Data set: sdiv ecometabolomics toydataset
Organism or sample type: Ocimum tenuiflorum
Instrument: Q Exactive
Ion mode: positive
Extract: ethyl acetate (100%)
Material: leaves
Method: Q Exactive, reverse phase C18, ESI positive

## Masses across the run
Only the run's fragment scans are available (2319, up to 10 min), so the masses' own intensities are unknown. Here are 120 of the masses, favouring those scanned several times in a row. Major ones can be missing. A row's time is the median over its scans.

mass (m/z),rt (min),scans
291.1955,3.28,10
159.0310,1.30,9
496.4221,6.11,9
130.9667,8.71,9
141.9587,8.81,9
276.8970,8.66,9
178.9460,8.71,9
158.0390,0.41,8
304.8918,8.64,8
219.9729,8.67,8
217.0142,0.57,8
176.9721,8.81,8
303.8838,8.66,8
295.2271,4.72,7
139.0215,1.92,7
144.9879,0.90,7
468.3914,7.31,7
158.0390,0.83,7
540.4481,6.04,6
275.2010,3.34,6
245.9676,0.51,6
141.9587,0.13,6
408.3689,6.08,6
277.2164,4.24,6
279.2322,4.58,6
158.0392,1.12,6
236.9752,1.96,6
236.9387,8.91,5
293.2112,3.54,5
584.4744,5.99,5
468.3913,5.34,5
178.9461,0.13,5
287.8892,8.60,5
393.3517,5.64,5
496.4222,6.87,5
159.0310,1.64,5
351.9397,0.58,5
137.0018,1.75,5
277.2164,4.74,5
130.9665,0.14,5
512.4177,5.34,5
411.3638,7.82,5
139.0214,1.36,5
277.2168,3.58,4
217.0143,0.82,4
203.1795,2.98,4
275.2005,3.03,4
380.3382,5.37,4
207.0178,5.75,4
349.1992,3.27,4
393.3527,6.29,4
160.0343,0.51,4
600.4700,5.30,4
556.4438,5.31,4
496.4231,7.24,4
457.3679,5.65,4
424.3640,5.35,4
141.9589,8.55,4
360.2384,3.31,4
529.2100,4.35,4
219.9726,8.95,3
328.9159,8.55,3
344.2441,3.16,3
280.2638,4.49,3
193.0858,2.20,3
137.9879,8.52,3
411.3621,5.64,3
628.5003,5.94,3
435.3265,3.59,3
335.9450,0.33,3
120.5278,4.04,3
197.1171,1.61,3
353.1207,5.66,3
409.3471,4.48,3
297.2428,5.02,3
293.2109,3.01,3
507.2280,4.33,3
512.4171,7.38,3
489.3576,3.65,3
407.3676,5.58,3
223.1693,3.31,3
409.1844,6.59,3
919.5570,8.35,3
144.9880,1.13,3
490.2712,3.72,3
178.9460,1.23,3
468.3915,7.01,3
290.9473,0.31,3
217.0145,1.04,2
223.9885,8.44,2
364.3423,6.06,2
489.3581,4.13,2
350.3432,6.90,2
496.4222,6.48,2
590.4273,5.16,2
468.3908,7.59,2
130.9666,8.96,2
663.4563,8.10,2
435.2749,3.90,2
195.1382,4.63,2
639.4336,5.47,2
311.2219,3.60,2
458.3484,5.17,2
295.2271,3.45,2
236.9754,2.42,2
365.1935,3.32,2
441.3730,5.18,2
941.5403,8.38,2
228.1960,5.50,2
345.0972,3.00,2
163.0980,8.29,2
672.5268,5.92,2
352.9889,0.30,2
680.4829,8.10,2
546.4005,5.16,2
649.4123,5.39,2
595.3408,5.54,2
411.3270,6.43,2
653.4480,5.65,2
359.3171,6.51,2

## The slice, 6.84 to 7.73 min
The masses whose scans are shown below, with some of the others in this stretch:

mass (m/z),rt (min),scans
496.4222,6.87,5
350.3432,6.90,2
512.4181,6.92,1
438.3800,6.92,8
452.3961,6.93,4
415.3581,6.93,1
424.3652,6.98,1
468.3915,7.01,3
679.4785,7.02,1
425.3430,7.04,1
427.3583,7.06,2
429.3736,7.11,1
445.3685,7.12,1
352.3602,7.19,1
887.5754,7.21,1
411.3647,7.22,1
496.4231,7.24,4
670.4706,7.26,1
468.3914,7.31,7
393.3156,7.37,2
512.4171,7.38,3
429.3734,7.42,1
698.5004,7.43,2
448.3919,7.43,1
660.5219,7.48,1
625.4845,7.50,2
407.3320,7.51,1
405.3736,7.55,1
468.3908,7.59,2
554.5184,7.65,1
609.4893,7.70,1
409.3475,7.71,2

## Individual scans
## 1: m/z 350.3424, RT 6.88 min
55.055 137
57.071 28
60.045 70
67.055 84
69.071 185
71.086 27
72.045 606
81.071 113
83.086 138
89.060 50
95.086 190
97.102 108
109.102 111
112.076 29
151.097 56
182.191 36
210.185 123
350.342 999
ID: Tentative composition C23H44NO+. (p = 0.86).
Peak formulas, by exact mass: 55.055: C4H7+; 57.071: C4H9+; 60.045: C2H6NO+; 67.055: C5H7+; 69.071: C5H9+; 71.086: C5H11+; 72.045: C3H6NO+; 81.071: C6H9+; 83.086: C6H11+; 95.086: C7H11+; 97.102: C7H13+; 109.102: C8H13+; 112.076: C6H10NO+; 182.191: C12H24N+; 210.185: C13H24NO+; 350.342: C23H44NO+ (precursor)

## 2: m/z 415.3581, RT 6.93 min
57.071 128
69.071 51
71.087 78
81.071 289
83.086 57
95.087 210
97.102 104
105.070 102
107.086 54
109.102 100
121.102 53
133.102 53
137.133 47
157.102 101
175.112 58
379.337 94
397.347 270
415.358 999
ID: Ion C28H47O2+, likely [M+H]+ of C28H46O2; structure open. (p = 0.82). Class: Steroids and steroid derivatives.
Structure candidates for C28H46O2 [M+H]+, most likely first: 7-Ketocampesterol, CC(C)C(C)CCC(C)C1CCC2C3C(=O)C=C4CC(O)CCC4(C)C3CCC12C: 0.12; CC(C)C(C)CCC(C)C1CCC2C3C(C=O)=C4CC(O)CCC4(C)C3CCC12C: 0.10; 5a-Campestan-3,6-dion, CC(C)C(C)CCC(C)C1CCC2C3CC(=O)C4CC(=O)CCC4(C)C3CCC12C: 0.04; CCC(CCCC1CCC2C3C(=O)C=C4CC(O)CCC4(C)C3CCC12C)C(C)C: 0.04; CC(CCCC(C)(C)C)C1CCC2C3C(=O)C=C4CC(O)CCC4(C)C3CCC12C: 0.03; other: 0.67
Peak formulas, by exact mass: 57.071: C4H9+; 69.071: C5H9+; 81.071: C6H9+; 83.086: C6H11+; 95.087: C7H11+; 97.102: C7H13+; 105.070: C8H9+; 107.086: C8H11+; 109.102: C8H13+; 121.102: C9H13+; 133.102: C10H13+; 137.133: C10H17+; 157.102: C12H13+; 175.112: C12H15O+; 379.337: C28H43+; 397.347: C28H45O+; 415.358: C28H47O2+ (precursor)

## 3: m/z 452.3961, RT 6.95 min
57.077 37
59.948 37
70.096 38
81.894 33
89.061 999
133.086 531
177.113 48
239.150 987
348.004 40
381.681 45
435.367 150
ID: Likely CCCCCCCCCCCCCCOCCOCCOCCOCCOCCO or a close isomer (C24H50O6, [M+NH4]+). (p = 0.74). Class: Organooxygen compounds.
Peak formulas, by exact mass: 239.150: C10H23O6+; 435.367: C24H51O6+

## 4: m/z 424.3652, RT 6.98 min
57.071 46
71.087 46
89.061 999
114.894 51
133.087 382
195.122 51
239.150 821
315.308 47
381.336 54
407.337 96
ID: Likely Laureth-5, CCCCCCCCCCCCOCCOCCOCCOCCOCCO or a close isomer (C22H46O6, [M+NH4]+). (p = 0.76).
Structure candidates for C22H46O6 [M+NH4]+, most likely first: Laureth-5, CCCCCCCCCCCCOCCOCCOCCOCCOCCO: 0.28; CCCCCCCCCCC(C)OCCOCCOCCOCCOCCO: 0.17; CCCCCCCCCC(CC)OCCOCCOCCOCCOCCO: 0.09; CCCCCCCC(CCCC)OCCOCCOCCOCCOCCO: 0.04; other: 0.42
Peak formulas, by exact mass: 57.071: C4H9+; 239.150: C10H23O6+; 407.337: C22H47O6+

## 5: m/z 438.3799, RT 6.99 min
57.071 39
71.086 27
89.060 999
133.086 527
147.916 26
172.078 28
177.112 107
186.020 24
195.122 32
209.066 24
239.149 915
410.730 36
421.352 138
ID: Ion C23H52NO6+, likely [M+NH4]+ of C23H48O6; structure open. (p = 0.89). Class: Organooxygen compounds.
Structure candidates for C23H48O6 [M+NH4]+, most likely first: 2-[2-[2-[2-(2-tridecoxyethoxy)ethoxy]ethoxy]ethoxy]ethanol, CCCCCCCCCCCCCOCCOCCOCCOCCOCCO: 0.13; CCCCCCCCCCCC(C)OCCOCCOCCOCCOCCO (in silico): 0.08; CCCCCCCC(CCCCC)OCCOCCOCCOCCOCCO: 0.03; other: 0.76
Peak formulas, by exact mass: 239.149: C10H23O6+; 421.352: C23H49O6+

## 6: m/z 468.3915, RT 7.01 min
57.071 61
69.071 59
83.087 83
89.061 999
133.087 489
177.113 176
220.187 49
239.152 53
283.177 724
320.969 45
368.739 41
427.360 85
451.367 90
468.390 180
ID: Ion C24H54NO7+, likely [M+NH4]+ of C24H50O7; structure open. (p = 0.76). Class: Organooxygen compounds.
Structure candidates for C24H50O7 [M+NH4]+, most likely first: Hexaethylene glycol monododecyl ether, CCCCCCCCCCCCOCCOCCOCCOCCOCCOCCO: 0.14; CCCCCCCCCCC(C)OCCOCCOCCOCCOCCOCCO (in silico): 0.10; CC(C)CC(C)CC(CC(C)C)OCCOCCOCCOCCOCCOCCO: 0.05; other: 0.71
Peak formulas, by exact mass: 57.071: C4H9+; 69.071: C5H9+; 83.087: C6H11+; 283.177: C12H27O7+; 468.390: C24H54NO7+ (precursor)

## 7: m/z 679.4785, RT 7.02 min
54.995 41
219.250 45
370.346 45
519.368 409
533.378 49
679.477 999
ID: Ion C37H68NaO9+, likely [M+Na]+ of C37H68O9; structure open. This scan alone may not settle the call. (p = 0.85).
Peak formulas, by exact mass: 519.368: C29H52NaO6+; 679.477: C37H68NaO9+ (precursor)

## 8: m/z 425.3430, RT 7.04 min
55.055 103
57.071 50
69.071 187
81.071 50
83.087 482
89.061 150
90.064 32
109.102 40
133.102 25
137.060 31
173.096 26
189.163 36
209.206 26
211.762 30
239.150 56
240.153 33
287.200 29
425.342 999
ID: Ion C29H45O2+, likely [M+H]+ of C29H44O2; structure open. (p = 0.80). Class: Steroids and steroid derivatives.
Structure candidates for C29H44O2 [M+H]+, most likely first: CCC(C=CC(C)C1CCC2C3=C(CCC21C)C1(C)CCC(O)CC1=CC3=O)C(C)C: 0.25; CCC(C=CC(C)C1CCC2C3=CC(=O)C4CC(=O)CCC4(C)C3CCC21C)C(C)C (in silico): 0.09; other: 0.66
Peak formulas, by exact mass: 55.055: C4H7+; 57.071: C4H9+; 69.071: C5H9+; 81.071: C6H9+; 83.087: C6H11+; 109.102: C8H13+; 133.102: C10H13+; 137.060: C8H9O2+; 173.096: C12H13O+; 189.163: C14H21+; 425.342: C29H45O2+ (precursor)

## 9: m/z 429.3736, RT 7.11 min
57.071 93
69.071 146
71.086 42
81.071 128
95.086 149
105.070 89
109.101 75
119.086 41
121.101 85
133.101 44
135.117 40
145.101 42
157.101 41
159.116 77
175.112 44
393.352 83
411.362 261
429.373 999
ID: [M+H]+ of C29H48O2; a weak lead is CCC(CCC(C)C1CCC2C3C(=O)C=C4CC(O)CCC4(C)C3CCC12C)C(C)C or something close to it. (p = 0.51). Class: Steroids and steroid derivatives.
Structure candidates for C29H48O2 [M+H]+, most likely first: CCC(CCC(C)C1CCC2C3C(=O)C=C4CC(O)CCC4(C)C3CCC12C)C(C)C: 0.46; Stigmastane-3,6-dione, CCC(CCC(C)C1CCC2C3CC(=O)C4CC(=O)CCC4(C)C3CCC12C)C(C)C: 0.08; CCC(CCC(C)C1CCC2C3C(C=O)=C4CC(O)CCC4(C)C3CCC12C)C(C)C: 0.04; CCC(CCC(C)C1CCC2C3C(=O)C(=O)C4CCCCC4(C)C3CCC12C)C(C)C: 0.03; other: 0.39
Peak formulas, by exact mass: 57.071: C4H9+; 69.071: C5H9+; 71.086: C5H11+; 81.071: C6H9+; 95.086: C7H11+; 105.070: C8H9+; 109.101: C8H13+; 119.086: C9H11+; 121.101: C9H13+; 133.101: C10H13+; 135.117: C10H15+; 145.101: C11H13+; 157.101: C12H13+; 159.116: C12H15+; 175.112: C12H15O+; 393.352: C29H45+; 411.362: C29H47O+; 429.373: C29H49O2+ (precursor)

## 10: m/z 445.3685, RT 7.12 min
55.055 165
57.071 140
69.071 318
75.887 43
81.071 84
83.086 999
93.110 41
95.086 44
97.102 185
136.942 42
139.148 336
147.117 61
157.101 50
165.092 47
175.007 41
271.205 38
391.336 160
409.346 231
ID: Ion C29H49O3+, likely [M+H]+ of C29H48O3; structure open. (p = 0.73). Class: Steroids and steroid derivatives.
Structure candidates for C29H48O3 [M+H]+, most likely first: CCC(C=CC(C)C1CCC2C3CC(=O)C4CC(O)C(O)CC4(C)C3CCC12C)C(C)C: 0.15; 24-ethylcholesta-7,22E-diene-3beta,5alpha,6beta-triol, CCC(C=CC(C)C1CCC2C3=CC(O)C4(O)CC(O)CCC4(C)C3CCC21C)C(C)C: 0.11; CCC(C=CC(C)C1CCC2C3C(O)C4OC45CC(O)CCC5(C)C3CCC12C)C(C)C (in silico): 0.03; other: 0.71
Peak formulas, by exact mass: 55.055: C4H7+; 57.071: C4H9+; 69.071: C5H9+; 81.071: C6H9+; 83.086: C6H11+; 95.086: C7H11+; 97.102: C7H13+; 139.148: C10H19+; 147.117: C11H15+; 157.101: C12H13+; 165.092: C10H13O2+; 391.336: C29H43+; 409.346: C29H45O+

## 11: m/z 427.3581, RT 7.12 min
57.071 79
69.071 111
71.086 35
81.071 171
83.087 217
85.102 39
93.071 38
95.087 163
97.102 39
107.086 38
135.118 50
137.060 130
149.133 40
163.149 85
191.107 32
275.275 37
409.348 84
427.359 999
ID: Appears at about the same time as scan 10, and the two masses fit one molecule, C29H48O3, as [M+H]+ there and [M+H-H2O]+ here. The ion is then C29H47O2+.
Structure candidates for C29H46O2 [M+H]+, most likely first: Stigmast-4-ene-3,6-dione, CCC(CCC(C)C1CCC2C3CC(=O)C4=CC(=O)CCC4(C)C3CCC12C)C(C)C: 0.36; CCC(CCC(C)C1CCC2(C)C1CCC1C2CC(=O)C2=CC(=O)CCC21C)C(C)C: 0.08; other: 0.56
Peak formulas, by exact mass: 57.071: C4H9+; 69.071: C5H9+; 71.086: C5H11+; 81.071: C6H9+; 83.087: C6H11+; 85.102: C6H13+; 93.071: C7H9+; 95.087: C7H11+; 97.102: C7H13+; 107.086: C8H11+; 135.118: C10H15+; 137.060: C8H9O2+; 149.133: C11H17+; 163.149: C12H19+; 191.107: C12H15O2+; 275.275: C20H35+; 409.348: C29H45O+; 427.359: C29H47O2+ (precursor)

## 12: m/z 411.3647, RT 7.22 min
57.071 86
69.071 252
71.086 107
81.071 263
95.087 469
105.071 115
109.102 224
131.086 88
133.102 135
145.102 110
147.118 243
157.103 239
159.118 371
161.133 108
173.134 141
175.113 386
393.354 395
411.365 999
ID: Ion formula C29H47O+; adduct and structure open. (p = 1.00). Class: Steroids and steroid derivatives.
Peak formulas, by exact mass: 57.071: C4H9+; 71.086: C5H11+; 81.071: C6H9+; 105.071: C8H9+; 109.102: C8H13+; 131.086: C10H11+; 133.102: C10H13+; 145.102: C11H13+; 147.118: C11H15+; 159.118: C12H15+; 161.133: C12H17+; 173.134: C13H17+; 175.113: C12H15O+; 393.354: C29H45+; 411.365: C29H47O+ (precursor)

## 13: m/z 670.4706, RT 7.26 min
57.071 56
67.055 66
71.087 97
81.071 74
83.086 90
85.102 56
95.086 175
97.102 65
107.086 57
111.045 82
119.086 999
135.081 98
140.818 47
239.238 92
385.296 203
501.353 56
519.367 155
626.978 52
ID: Ion C40H64NO7+, likely [M+NH4]+ of C40H60O7; structure open. (p = 0.78).
Peak formulas, by exact mass: 57.071: C4H9+; 67.055: C5H7+; 71.087: C5H11+; 81.071: C6H9+; 83.086: C6H11+; 85.102: C6H13+; 95.086: C7H11+; 97.102: C7H13+; 107.086: C8H11+; 111.045: C6H7O2+; 119.086: C9H11+; 135.081: C9H11O+; 239.238: C16H31O+; 385.296: C22H41O5+; 519.367: C31H51O6+

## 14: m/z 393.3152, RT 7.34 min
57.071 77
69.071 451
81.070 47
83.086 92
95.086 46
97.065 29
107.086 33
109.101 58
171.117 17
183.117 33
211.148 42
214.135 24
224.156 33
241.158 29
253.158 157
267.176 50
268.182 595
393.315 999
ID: Ion formula C28H41O+; adduct and structure open. (p = 0.95).
Peak formulas, by exact mass: 57.071: C4H9+; 69.071: C5H9+; 81.070: C6H9+; 83.086: C6H11+; 95.086: C7H11+; 97.065: C6H9O+; 107.086: C8H11+; 109.101: C8H13+; 183.117: C14H15+; 211.148: C16H19+; 241.158: C17H21O+; 253.158: C18H21O+; 267.176: C19H23O+; 268.182: C19H24O+•; 393.315: C28H41O+ (precursor)

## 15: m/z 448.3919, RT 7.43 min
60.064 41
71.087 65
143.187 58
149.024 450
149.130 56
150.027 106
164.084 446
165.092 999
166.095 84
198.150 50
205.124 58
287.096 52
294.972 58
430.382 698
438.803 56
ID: Precursor loses H2O to 430.382. Tentative formulas, best first: C25H55NO3P+, score 0.21. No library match.

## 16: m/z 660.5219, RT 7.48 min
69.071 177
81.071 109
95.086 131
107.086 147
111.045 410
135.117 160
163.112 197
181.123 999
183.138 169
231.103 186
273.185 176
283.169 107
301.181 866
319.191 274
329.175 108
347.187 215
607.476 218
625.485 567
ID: Tentative composition C40H70NO6+. (p = 0.59).
Structure candidates for C40H66O6 [M+NH4]+, most likely first: Cc1c(C)c2c(c(C)c1OCC(=O)CC(CCC(=O)C(C)C)C(=O)O)CCC(C)(CCCC(C)CCCC(C)CCCC(C)C)O2: 0.11; other: 0.89
Peak formulas, by exact mass: 69.071: C5H9+; 81.071: C6H9+; 95.086: C7H11+; 107.086: C8H11+; 111.045: C6H7O2+; 135.117: C10H15+; 163.112: C11H15O+; 181.123: C11H17O2+; 183.138: C11H19O2+; 231.103: C14H15O3+; 273.185: C18H25O2+; 283.169: C19H23O2+; 301.181: C19H25O3+; 319.191: C19H27O4+; 329.175: C20H25O4+; 347.187: C20H27O5+; 607.476: C40H63O4+; 625.485: C40H65O5+

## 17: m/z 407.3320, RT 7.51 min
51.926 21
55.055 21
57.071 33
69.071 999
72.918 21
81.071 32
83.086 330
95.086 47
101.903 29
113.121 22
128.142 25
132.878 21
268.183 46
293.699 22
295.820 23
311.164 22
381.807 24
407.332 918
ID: Tentative composition C29H43O+. (p = 0.61).
Structure candidates, most likely first: CC(=CC(C)C1CCC2=C3C=CC4=CC(=O)CCC4(C)C3CCC21C)C(C)C(C)C as [M+H]+: 0.40; stigmasta-4,6,8(14),22-tetraen-3-one, CCC(C=CC(C)C1CCC2=C3C=CC4=CC(=O)CCC4(C)C3CCC21C)C(C)C as [M+H]+: 0.05; COC1C=C2C(=CCC3(C)C2CCC3C(C)C=CC(C)C(C)C)C2(C)CCC(O)CC12O as [M+H-2H2O]+: 0.04; other: 0.51
Peak formulas, by exact mass: 69.071: C5H9+; 83.086: C6H11+; 95.086: C7H11+; 407.332: C29H43O+ (precursor)

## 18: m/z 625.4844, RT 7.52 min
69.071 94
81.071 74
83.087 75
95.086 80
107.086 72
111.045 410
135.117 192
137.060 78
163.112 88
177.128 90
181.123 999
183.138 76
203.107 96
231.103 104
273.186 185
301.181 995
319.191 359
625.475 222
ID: Tentative composition C40H65O5+. (p = 0.78).
Peak formulas, by exact mass: 69.071: C5H9+; 81.071: C6H9+; 83.087: C6H11+; 95.086: C7H11+; 107.086: C8H11+; 111.045: C6H7O2+; 135.117: C10H15+; 137.060: C8H9O2+; 163.112: C11H15O+; 177.128: C12H17O+; 181.123: C11H17O2+; 183.138: C11H19O2+; 203.107: C13H15O2+; 231.103: C14H15O3+; 273.186: C18H25O2+; 301.181: C19H25O3+; 319.191: C19H27O4+

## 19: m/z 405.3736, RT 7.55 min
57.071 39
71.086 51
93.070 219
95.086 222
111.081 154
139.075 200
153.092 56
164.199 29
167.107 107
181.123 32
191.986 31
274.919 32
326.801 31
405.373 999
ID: Tentative composition C27H49O2+. (p = 0.72).
Peak formulas, by exact mass: 57.071: C4H9+; 71.086: C5H11+; 93.070: C7H9+; 95.086: C7H11+; 111.081: C7H11O+; 139.075: C8H11O2+; 153.092: C9H13O2+; 167.107: C10H15O2+; 181.123: C11H17O2+; 405.373: C27H49O2+ (precursor)

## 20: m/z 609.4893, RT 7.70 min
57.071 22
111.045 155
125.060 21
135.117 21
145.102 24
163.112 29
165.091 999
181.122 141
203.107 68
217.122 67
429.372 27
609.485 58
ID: Ion formula C40H65O4+; adduct and structure open. (p = 0.92).
Peak formulas, by exact mass: 111.045: C6H7O2+; 165.091: C10H13O2+; 181.122: C11H17O2+; 203.107: C13H15O2+; 217.122: C14H17O2+; 609.485: C40H65O4+ (precursor)

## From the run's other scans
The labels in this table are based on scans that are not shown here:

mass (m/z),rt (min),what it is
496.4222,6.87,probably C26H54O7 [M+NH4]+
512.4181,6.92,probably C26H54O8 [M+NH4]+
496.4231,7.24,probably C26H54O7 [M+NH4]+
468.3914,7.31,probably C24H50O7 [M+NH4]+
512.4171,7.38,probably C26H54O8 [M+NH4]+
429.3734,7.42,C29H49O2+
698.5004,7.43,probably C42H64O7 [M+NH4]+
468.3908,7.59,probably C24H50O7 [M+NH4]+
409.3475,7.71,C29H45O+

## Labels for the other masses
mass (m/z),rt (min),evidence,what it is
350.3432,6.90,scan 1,tentatively C23H44NO+
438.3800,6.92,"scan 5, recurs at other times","probably C23H48O6 [M+NH4]+ (perhaps background, or a peak's tail)"
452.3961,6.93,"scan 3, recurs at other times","likely CCCCCCCCCCCCCCOCCOCCOCCOCCOCCO or an isomer, C24H50O6 [M+NH4]+, usually a lab contaminant (perhaps background, or a peak's tail)"
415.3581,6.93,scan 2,probably C28H46O2 [M+H]+
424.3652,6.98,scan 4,"likely Laureth-5 or an isomer, C22H46O6 [M+NH4]+, usually a lab contaminant"
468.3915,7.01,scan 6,probably C24H50O7 [M+NH4]+
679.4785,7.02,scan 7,probably C37H68O9 [M+Na]+
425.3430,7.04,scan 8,probably C29H44O2 [M+H]+
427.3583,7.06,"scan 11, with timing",probably [M+H-H2O]+ of the molecule that gives 445.3685 (C29H48O3)
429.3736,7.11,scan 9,"tentatively CCC(CCC(C)C1CCC2C3C(=O)C=C4CC(O)CCC4(C)C3CCC12C)C(C)C or an isomer, C29H48O2 [M+H]+"
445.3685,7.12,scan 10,probably C29H48O3 [M+H]+
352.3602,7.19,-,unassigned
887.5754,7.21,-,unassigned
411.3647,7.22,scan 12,C29H47O+
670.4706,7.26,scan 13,probably C40H60O7 [M+NH4]+
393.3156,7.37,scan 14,C28H41O+
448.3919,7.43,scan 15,unassigned
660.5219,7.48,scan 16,tentatively C40H70NO6+
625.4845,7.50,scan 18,tentatively C40H65O5+
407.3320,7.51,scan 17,tentatively C29H43O+
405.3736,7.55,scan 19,tentatively C27H49O2+
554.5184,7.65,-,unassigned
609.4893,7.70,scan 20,C40H65O4+

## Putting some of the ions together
- At 7.12 min, 2 masses probably come from one molecule, C29H48O3: 445.3685 [M+H]+ and 427.3583 [M+H-H2O]+.